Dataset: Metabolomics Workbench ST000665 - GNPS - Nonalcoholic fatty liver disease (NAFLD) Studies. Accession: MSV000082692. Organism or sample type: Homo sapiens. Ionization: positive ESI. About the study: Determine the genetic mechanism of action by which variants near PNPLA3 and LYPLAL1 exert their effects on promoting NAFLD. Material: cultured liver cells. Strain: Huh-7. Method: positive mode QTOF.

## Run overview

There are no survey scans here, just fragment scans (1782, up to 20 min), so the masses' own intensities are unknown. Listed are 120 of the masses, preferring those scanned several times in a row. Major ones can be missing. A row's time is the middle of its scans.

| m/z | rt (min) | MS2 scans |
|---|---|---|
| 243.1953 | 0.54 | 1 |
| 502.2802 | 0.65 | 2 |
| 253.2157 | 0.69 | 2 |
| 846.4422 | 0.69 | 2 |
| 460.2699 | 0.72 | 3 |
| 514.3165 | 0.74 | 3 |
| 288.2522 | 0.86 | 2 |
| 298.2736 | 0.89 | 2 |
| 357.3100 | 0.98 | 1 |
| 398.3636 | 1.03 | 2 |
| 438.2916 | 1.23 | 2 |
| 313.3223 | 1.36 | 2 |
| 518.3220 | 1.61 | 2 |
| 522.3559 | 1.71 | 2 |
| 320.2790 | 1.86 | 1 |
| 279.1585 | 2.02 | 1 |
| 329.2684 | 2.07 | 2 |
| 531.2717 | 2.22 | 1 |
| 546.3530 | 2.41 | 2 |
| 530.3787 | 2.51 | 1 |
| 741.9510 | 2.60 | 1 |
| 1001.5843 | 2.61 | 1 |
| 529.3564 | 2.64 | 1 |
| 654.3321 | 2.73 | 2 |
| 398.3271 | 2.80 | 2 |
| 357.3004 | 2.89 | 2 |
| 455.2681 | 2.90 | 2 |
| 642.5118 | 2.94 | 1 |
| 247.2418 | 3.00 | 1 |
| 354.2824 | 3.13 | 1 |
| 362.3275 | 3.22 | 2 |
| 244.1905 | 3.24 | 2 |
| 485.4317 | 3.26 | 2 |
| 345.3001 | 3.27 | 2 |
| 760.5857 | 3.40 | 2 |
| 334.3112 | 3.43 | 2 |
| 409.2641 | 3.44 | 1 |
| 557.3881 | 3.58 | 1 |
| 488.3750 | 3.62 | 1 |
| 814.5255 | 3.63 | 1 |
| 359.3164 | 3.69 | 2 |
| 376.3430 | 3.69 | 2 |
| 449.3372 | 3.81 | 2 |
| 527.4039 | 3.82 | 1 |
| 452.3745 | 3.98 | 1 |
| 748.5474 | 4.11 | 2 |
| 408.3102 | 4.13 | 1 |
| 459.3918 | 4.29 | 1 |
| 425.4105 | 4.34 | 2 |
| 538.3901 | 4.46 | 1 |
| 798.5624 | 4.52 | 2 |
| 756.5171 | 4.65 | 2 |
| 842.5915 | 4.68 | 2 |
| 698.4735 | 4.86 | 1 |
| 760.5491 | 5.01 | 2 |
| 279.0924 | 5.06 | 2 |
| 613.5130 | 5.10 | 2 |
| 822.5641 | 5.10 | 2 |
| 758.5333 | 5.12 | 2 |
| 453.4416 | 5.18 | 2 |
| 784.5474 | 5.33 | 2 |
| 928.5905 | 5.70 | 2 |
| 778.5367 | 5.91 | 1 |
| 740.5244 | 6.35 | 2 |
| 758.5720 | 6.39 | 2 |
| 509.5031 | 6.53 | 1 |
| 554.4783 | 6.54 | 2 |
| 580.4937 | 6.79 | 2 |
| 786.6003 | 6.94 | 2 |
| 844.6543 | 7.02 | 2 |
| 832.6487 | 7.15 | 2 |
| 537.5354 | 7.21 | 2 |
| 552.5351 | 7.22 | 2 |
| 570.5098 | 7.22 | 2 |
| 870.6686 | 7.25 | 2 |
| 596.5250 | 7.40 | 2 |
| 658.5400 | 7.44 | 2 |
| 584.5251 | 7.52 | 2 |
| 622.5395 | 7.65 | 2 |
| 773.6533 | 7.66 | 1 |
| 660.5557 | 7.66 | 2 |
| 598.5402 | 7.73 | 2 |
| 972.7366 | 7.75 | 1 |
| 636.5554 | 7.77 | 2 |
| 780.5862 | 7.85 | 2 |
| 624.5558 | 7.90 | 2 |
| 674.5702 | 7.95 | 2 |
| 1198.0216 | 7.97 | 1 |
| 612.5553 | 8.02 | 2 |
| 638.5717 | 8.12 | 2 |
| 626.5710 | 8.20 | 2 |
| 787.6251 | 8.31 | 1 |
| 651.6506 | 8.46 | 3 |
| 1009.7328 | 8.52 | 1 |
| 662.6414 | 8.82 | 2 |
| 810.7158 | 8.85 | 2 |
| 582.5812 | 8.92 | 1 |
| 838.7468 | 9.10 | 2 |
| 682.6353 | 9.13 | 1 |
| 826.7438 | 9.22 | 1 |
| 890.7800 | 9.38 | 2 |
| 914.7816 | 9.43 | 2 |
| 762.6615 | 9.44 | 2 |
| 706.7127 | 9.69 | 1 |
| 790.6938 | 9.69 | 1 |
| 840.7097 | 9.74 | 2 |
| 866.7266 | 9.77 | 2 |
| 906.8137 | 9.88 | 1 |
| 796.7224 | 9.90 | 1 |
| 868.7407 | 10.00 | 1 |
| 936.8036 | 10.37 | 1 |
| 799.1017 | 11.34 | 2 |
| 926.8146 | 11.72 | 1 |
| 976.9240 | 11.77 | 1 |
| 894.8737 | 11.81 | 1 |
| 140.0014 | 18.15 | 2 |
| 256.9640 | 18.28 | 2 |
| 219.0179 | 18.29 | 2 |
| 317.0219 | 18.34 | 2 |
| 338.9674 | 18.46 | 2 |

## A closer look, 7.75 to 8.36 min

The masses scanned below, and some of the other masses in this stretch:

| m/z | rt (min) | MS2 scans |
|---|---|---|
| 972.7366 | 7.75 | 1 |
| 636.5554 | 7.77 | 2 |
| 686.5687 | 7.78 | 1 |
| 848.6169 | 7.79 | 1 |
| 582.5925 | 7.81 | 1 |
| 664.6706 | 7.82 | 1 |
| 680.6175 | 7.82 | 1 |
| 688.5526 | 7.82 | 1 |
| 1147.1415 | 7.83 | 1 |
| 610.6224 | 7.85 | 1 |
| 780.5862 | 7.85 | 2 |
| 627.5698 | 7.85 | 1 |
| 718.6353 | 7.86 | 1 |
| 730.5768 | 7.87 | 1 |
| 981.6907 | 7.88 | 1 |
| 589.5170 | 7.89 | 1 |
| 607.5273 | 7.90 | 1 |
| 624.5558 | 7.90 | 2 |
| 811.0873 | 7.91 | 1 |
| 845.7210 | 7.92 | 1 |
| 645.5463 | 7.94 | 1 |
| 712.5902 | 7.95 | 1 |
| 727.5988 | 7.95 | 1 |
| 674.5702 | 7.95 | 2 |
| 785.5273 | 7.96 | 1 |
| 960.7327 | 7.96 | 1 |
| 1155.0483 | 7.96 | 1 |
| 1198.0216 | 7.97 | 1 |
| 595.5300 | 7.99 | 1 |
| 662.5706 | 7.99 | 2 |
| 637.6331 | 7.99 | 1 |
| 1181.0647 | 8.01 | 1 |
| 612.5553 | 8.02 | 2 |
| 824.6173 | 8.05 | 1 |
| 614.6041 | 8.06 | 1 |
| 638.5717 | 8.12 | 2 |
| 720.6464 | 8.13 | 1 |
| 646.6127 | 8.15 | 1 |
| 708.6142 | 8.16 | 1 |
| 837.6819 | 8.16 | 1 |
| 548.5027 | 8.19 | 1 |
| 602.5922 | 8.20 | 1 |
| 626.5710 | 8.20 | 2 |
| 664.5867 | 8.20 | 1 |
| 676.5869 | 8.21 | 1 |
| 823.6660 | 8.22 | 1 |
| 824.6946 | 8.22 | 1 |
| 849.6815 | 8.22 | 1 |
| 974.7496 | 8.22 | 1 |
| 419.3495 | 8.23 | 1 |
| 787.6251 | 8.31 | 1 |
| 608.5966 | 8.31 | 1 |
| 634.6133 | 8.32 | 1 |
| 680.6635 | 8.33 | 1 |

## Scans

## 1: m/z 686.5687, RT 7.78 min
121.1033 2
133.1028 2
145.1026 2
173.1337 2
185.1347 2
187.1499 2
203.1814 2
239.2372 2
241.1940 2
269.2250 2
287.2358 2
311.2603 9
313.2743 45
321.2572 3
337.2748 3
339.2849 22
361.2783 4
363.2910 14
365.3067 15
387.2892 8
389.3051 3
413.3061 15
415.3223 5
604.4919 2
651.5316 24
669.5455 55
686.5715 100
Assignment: Lipid: DG 40:6 (C43H72O5, [M+NH4]+).
Assigned peaks:
  311.2603 C19H35O3+
  313.2743 C19H37O3+
  321.2572 C24H33+
  337.2748 C21H37O3+
  363.2910 C23H39O3+
  365.3067 C23H41O3+
  387.2892 C25H39O3+
  389.3051 C25H41O3+
  413.3061 C27H41O3+
  415.3223 C27H43O3+
  669.5455 C43H73O5+ (loss of NH3)
  686.5715 precursor

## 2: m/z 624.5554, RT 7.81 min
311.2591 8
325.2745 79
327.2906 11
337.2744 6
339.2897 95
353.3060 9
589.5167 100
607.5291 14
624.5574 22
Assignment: Fragments are those of a diacylglycerol. Mass fits DG 17:1_18:1, C38H70O5, as [M+NH4]+.
Assigned peaks:
  311.2591 C19H35O3+
  325.2745 C20H37O3+
  327.2906 C20H39O3+
  337.2744 C21H37O3+
  339.2897 C21H39O3+
  353.3060 C22H41O3+
  589.5167 C38H69O4+ (loss of H2O + NH3)
  607.5291 C38H71O5+ (loss of NH3)
  624.5574 precursor

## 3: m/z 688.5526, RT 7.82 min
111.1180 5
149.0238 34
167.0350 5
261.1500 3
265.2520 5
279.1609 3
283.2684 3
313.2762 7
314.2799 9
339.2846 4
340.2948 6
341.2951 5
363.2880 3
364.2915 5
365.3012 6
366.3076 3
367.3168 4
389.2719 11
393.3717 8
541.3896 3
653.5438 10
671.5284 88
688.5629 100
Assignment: Losses from the precursor: NH3 to 671.5284. Small ions: 111.1180 C8H15+.

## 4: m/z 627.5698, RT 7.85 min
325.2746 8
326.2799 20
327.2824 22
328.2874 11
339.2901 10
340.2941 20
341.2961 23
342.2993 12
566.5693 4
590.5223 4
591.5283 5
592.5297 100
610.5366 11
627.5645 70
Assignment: Ion formula probably C37H75N2O5+. Another ion of the same compound would help confirm this. Estimated probability 0.63.
Assigned peaks:
  325.2746 C20H37O3+
  327.2824 C22H35N2+
  328.2874 C19H38NO3+
  339.2901 C21H39O3+
  341.2961 C23H37N2+
  342.2993 C20H40NO3+
  592.5297 C37H70NO4+ (loss of H2O + NH3)
  627.5645 precursor

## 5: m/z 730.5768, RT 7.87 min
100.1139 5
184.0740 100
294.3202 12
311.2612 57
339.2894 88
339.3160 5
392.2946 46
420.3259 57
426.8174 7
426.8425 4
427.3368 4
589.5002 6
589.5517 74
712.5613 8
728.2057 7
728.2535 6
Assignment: Ion formula C41H81NO7P+; adduct and structure open. Estimated probability 1.00. Likely class: Glycerophospholipids.
Assigned peaks:
  184.0740 C5H15NO4P+
  339.2894 C21H39O3+
  420.3259 C22H47NO4P+
  427.3368 C25H48O3P+
  589.5002 C34H70O5P+ (loss of C7H11NO2)
  712.5613 C41H79NO6P+ (loss of H2O)

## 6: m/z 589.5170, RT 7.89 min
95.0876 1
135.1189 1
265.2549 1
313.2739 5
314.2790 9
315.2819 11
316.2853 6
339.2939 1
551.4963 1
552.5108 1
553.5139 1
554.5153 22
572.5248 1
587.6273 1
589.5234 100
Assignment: Ion formula probably C38H69O4+. Another ion of the same compound would help confirm this.

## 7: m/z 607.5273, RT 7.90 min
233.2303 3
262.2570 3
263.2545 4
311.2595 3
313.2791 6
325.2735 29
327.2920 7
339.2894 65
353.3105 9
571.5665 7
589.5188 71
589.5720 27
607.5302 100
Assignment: Appears at about the same time as scan 2, and together they fit one molecule, C38H70O5, as [M+NH4]+ there and [M+H]+ here. That would make the ion C38H71O5+.
Assigned peaks:
  311.2595 C19H35O3+
  325.2735 C20H37O3+
  327.2920 C20H39O3+
  339.2894 C21H39O3+
  589.5188 C38H69O4+ (loss of H2O)
  607.5302 precursor

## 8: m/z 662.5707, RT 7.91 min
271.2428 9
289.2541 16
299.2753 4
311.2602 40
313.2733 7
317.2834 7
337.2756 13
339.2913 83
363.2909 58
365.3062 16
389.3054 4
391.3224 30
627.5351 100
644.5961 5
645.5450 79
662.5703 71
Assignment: [M+NH4]+ of DG 38:4, C41H72O5 (rule-based lipid annotation).
Assigned peaks:
  271.2428 C20H31+
  289.2541 C20H33O+
  299.2753 C22H35+
  311.2602 C19H35O3+
  313.2733 C19H37O3+
  317.2834 C22H37O+
  337.2756 C21H37O3+
  339.2913 C21H39O3+
  363.2909 C23H39O3+
  365.3062 C23H41O3+
  391.3224 C25H43O3+
  627.5351 C41H71O4+ (loss of H2O + NH3)
  645.5450 C41H73O5+ (loss of NH3)
  662.5703 precursor

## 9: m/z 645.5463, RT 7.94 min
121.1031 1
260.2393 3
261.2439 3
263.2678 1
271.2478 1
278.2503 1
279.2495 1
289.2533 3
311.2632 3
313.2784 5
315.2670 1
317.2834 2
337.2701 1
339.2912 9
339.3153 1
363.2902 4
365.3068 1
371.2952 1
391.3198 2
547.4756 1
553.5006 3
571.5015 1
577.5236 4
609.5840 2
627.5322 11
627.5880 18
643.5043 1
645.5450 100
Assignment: Comes out with scan 8, and together they fit one molecule, C41H72O5, as [M+NH4]+ there and [M+H]+ here. So this ion is probably C41H73O5+.
Assigned peaks:
  261.2439 C15H33O3+
  289.2533 C20H33O+
  315.2670 C22H35O+
  317.2834 C22H37O+
  339.2912 C21H39O3+
  363.2902 C23H39O3+
  365.3068 C23H41O3+
  371.2952 C25H39O2+
  391.3198 C25H43O3+
  547.4756 C35H63O4+ (loss of C6H10O)
  553.5006 C38H65O2+ (loss of C3H8O3)
  577.5236 C37H69O4+ (loss of C4H4O)
  627.5322 C41H71O4+ (loss of H2O)
  645.5450 precursor

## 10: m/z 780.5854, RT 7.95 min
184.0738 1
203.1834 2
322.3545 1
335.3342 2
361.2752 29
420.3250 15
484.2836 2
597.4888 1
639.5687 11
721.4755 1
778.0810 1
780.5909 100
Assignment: Likely formula C45H82NO7P ([M+H]+, ion C45H83NO7P+). Estimated probability 1.00.
Assigned peaks:
  184.0738 C5H15NO4P+
  335.3342 C23H43O+
  361.2752 C23H37O3+
  484.2836 C25H43NO6P+
  780.5909 precursor

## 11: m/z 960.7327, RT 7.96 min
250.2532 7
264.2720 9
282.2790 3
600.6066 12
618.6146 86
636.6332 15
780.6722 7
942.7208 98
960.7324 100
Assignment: Likely formula C53H101NO13 ([M+H]+, ion C53H102NO13+). Estimated probability 1.00. Likely class: Sphingolipids.
Assigned peaks:
  250.2532 C17H32N+
  600.6066 C41H78NO+
  636.6332 C41H82NO3+
  780.6722 C47H90NO7+ (loss of C6H12O6)
  942.7208 C53H100NO12+ (loss of H2O)
  960.7324 precursor

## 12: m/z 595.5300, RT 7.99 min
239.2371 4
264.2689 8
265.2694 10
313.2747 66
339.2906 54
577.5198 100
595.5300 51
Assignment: Ion formula C37H71O5+; adduct and structure open. Estimated probability 1.00.
Assigned peaks:
  313.2747 C19H37O3+
  339.2906 C21H39O3+
  577.5198 C37H69O4+ (loss of H2O)
  595.5300 precursor

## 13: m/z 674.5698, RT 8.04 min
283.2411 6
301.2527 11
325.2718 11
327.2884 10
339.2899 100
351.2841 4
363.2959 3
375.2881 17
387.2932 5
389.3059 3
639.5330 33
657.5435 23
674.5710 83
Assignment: [M+NH4]+ of DG 18:1_21:4, C42H72O5 (rule-based lipid annotation).
Assigned peaks:
  283.2411 C21H31+
  301.2527 C21H33O+
  327.2884 C20H39O3+
  339.2899 C21H39O3+
  375.2881 C24H39O3+
  387.2932 C25H39O3+
  639.5330 C42H71O4+ (loss of H2O + NH3)
  657.5435 C42H73O5+ (loss of NH3)
  674.5710 precursor

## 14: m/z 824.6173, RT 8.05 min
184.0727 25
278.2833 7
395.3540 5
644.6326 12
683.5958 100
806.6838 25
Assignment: Ion formula probably C47H87NO8P+. Estimated probability 0.62.
Assigned peaks:
  184.0727 C5H15NO4P+
  278.2833 C19H36N+
  395.3540 C25H47O3+
  644.6326 C43H82NO2+ (loss of C4H5O6P)
  683.5958 C45H79O4+ (loss of C2H8NO4P)

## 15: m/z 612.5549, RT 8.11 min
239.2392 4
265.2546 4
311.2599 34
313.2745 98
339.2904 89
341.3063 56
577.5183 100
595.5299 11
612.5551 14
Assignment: Level 3: DG 34:1 | C37H70O5 | [M+NH4]+.
Assigned peaks:
  265.2546 C18H33O+
  311.2599 C19H35O3+
  313.2745 C19H37O3+
  339.2904 C21H39O3+
  341.3063 C21H41O3+
  577.5183 C37H69O4+ (loss of H2O + NH3)
  595.5299 C37H71O5+ (loss of NH3)
  612.5551 precursor

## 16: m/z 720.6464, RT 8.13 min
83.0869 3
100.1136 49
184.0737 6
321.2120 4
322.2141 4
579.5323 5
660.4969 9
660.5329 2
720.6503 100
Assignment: Ion formula probably C45H86NO5+. This scan alone may not settle the call.

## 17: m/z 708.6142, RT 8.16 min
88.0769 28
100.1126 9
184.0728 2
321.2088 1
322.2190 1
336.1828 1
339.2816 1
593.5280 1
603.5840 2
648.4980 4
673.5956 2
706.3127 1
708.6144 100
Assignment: Small ions: 100.1126 C6H14N+, 88.0769 C4H10NO+.

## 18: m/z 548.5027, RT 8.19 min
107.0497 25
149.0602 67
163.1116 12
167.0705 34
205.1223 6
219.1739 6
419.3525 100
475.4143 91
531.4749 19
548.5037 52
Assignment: Ion formula C35H66NO3+; adduct and structure open. Estimated probability 1.00.
Assigned peaks:
  107.0497 C7H7O+
  149.0602 C9H9O2+
  163.1116 C11H15O+
  167.0705 C9H11O3+
  205.1223 C13H17O2+
  219.1739 C15H23O+
  419.3525 C27H47O3+ (loss of C8H19N)
  475.4143 C31H55O3+ (loss of C4H11N)
  548.5037 precursor

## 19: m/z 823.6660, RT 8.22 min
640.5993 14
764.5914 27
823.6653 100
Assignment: Lipid SM 41:1;O2 (C46H93N2O6P, [M+Na]+); chains and positions are not fixed. Estimated probability 0.95.
Assigned peaks:
  764.5914 C43H84NNaO6P+ (loss of C3H9N)
  823.6653 precursor

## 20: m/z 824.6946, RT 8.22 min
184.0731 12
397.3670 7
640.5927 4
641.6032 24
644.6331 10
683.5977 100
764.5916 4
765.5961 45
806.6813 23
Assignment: Ion formula probably C49H94NO8+. This scan alone may not settle the call.

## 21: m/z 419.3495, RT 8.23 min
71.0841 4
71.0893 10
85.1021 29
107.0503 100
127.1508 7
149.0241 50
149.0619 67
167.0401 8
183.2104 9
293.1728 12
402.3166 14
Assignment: Ion formula C27H47O3+; adduct and structure open. Possibly formed in the source.

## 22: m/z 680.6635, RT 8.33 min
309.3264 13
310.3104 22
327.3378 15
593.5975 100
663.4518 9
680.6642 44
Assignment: Ranked ion formulas (unconfirmed): C42H86N3O3+ 0.23.

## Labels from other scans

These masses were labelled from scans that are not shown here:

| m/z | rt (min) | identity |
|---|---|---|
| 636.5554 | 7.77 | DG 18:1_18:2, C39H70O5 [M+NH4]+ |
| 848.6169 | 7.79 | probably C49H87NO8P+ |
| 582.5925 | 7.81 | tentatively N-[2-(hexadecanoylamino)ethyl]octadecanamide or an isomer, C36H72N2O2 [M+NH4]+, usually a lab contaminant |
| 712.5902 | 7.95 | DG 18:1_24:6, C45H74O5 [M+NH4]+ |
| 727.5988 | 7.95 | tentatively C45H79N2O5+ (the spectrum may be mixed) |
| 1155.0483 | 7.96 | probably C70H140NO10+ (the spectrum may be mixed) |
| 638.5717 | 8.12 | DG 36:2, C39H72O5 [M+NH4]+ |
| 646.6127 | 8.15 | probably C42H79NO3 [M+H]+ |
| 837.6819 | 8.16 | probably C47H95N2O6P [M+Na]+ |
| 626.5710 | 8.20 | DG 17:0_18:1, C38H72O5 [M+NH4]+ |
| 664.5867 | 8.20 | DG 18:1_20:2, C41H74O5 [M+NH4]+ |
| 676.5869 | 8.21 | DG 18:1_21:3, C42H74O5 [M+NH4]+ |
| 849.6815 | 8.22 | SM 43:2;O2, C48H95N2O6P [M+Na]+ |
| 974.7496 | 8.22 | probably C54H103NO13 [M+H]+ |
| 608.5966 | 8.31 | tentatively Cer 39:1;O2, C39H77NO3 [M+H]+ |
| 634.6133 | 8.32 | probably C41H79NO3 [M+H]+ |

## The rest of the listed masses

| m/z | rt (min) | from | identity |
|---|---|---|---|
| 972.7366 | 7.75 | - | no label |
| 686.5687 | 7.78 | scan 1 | DG 40:6, C43H72O5 [M+NH4]+ |
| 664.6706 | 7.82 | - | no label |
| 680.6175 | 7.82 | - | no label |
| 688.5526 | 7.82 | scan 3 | no label |
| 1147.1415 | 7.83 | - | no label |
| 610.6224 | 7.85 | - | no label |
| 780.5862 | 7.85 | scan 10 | probably C45H82NO7P [M+H]+ |
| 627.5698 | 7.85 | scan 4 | tentatively C37H75N2O5+ |
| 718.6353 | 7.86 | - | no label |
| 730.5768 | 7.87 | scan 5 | C41H81NO7P+ |
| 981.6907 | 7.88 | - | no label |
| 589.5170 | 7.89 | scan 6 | tentatively C38H69O4+ |
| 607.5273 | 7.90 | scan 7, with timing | probably [M+H]+ of the molecule that gives 624.5558 (DG 17:1_18:1) |
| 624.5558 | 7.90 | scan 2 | DG 17:1_18:1, C38H70O5 [M+NH4]+ |
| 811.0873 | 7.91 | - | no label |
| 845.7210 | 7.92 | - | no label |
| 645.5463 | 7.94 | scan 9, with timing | probably [M+H]+ of the molecule that gives 662.5706 (DG 38:4) |
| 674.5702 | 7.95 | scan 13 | DG 18:1_21:4, C42H72O5 [M+NH4]+ |
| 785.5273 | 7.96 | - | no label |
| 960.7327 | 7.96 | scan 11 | probably C53H101NO13 [M+H]+ |
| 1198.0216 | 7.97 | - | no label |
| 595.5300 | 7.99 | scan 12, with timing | probably [M+H]+ of the molecule that gives 612.5553 (DG 34:1) |
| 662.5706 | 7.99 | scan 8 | DG 38:4, C41H72O5 [M+NH4]+ |
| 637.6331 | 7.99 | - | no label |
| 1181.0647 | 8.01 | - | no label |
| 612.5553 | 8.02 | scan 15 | DG 34:1, C37H70O5 [M+NH4]+ |
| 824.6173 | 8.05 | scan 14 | tentatively C47H87NO8P+ |
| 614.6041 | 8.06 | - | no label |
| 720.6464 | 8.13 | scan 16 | tentatively C45H86NO5+ |
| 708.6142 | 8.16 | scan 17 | no label |
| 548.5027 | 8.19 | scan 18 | C35H66NO3+ |
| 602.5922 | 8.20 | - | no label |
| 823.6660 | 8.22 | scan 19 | SM 41:1;O2, C46H93N2O6P [M+Na]+ |
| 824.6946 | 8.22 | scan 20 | tentatively C49H94NO8+ |
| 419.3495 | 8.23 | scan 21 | probably C27H47O3+ |
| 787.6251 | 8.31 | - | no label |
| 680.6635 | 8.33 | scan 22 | no label |

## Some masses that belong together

- At 7.90 min, 2 masses probably come from one molecule, DG 17:1_18:1 (C38H70O5): 624.5558 [M+NH4]+ and 607.5273 [M+H]+.
- At 7.99 min, 2 masses probably come from one molecule, DG 38:4 (C41H72O5): 662.5706 [M+NH4]+ and 645.5463 [M+H]+.
- At 8.02 min, 2 masses probably come from one molecule, DG 34:1 (C37H70O5): 612.5553 [M+NH4]+ and 595.5300 [M+H]+.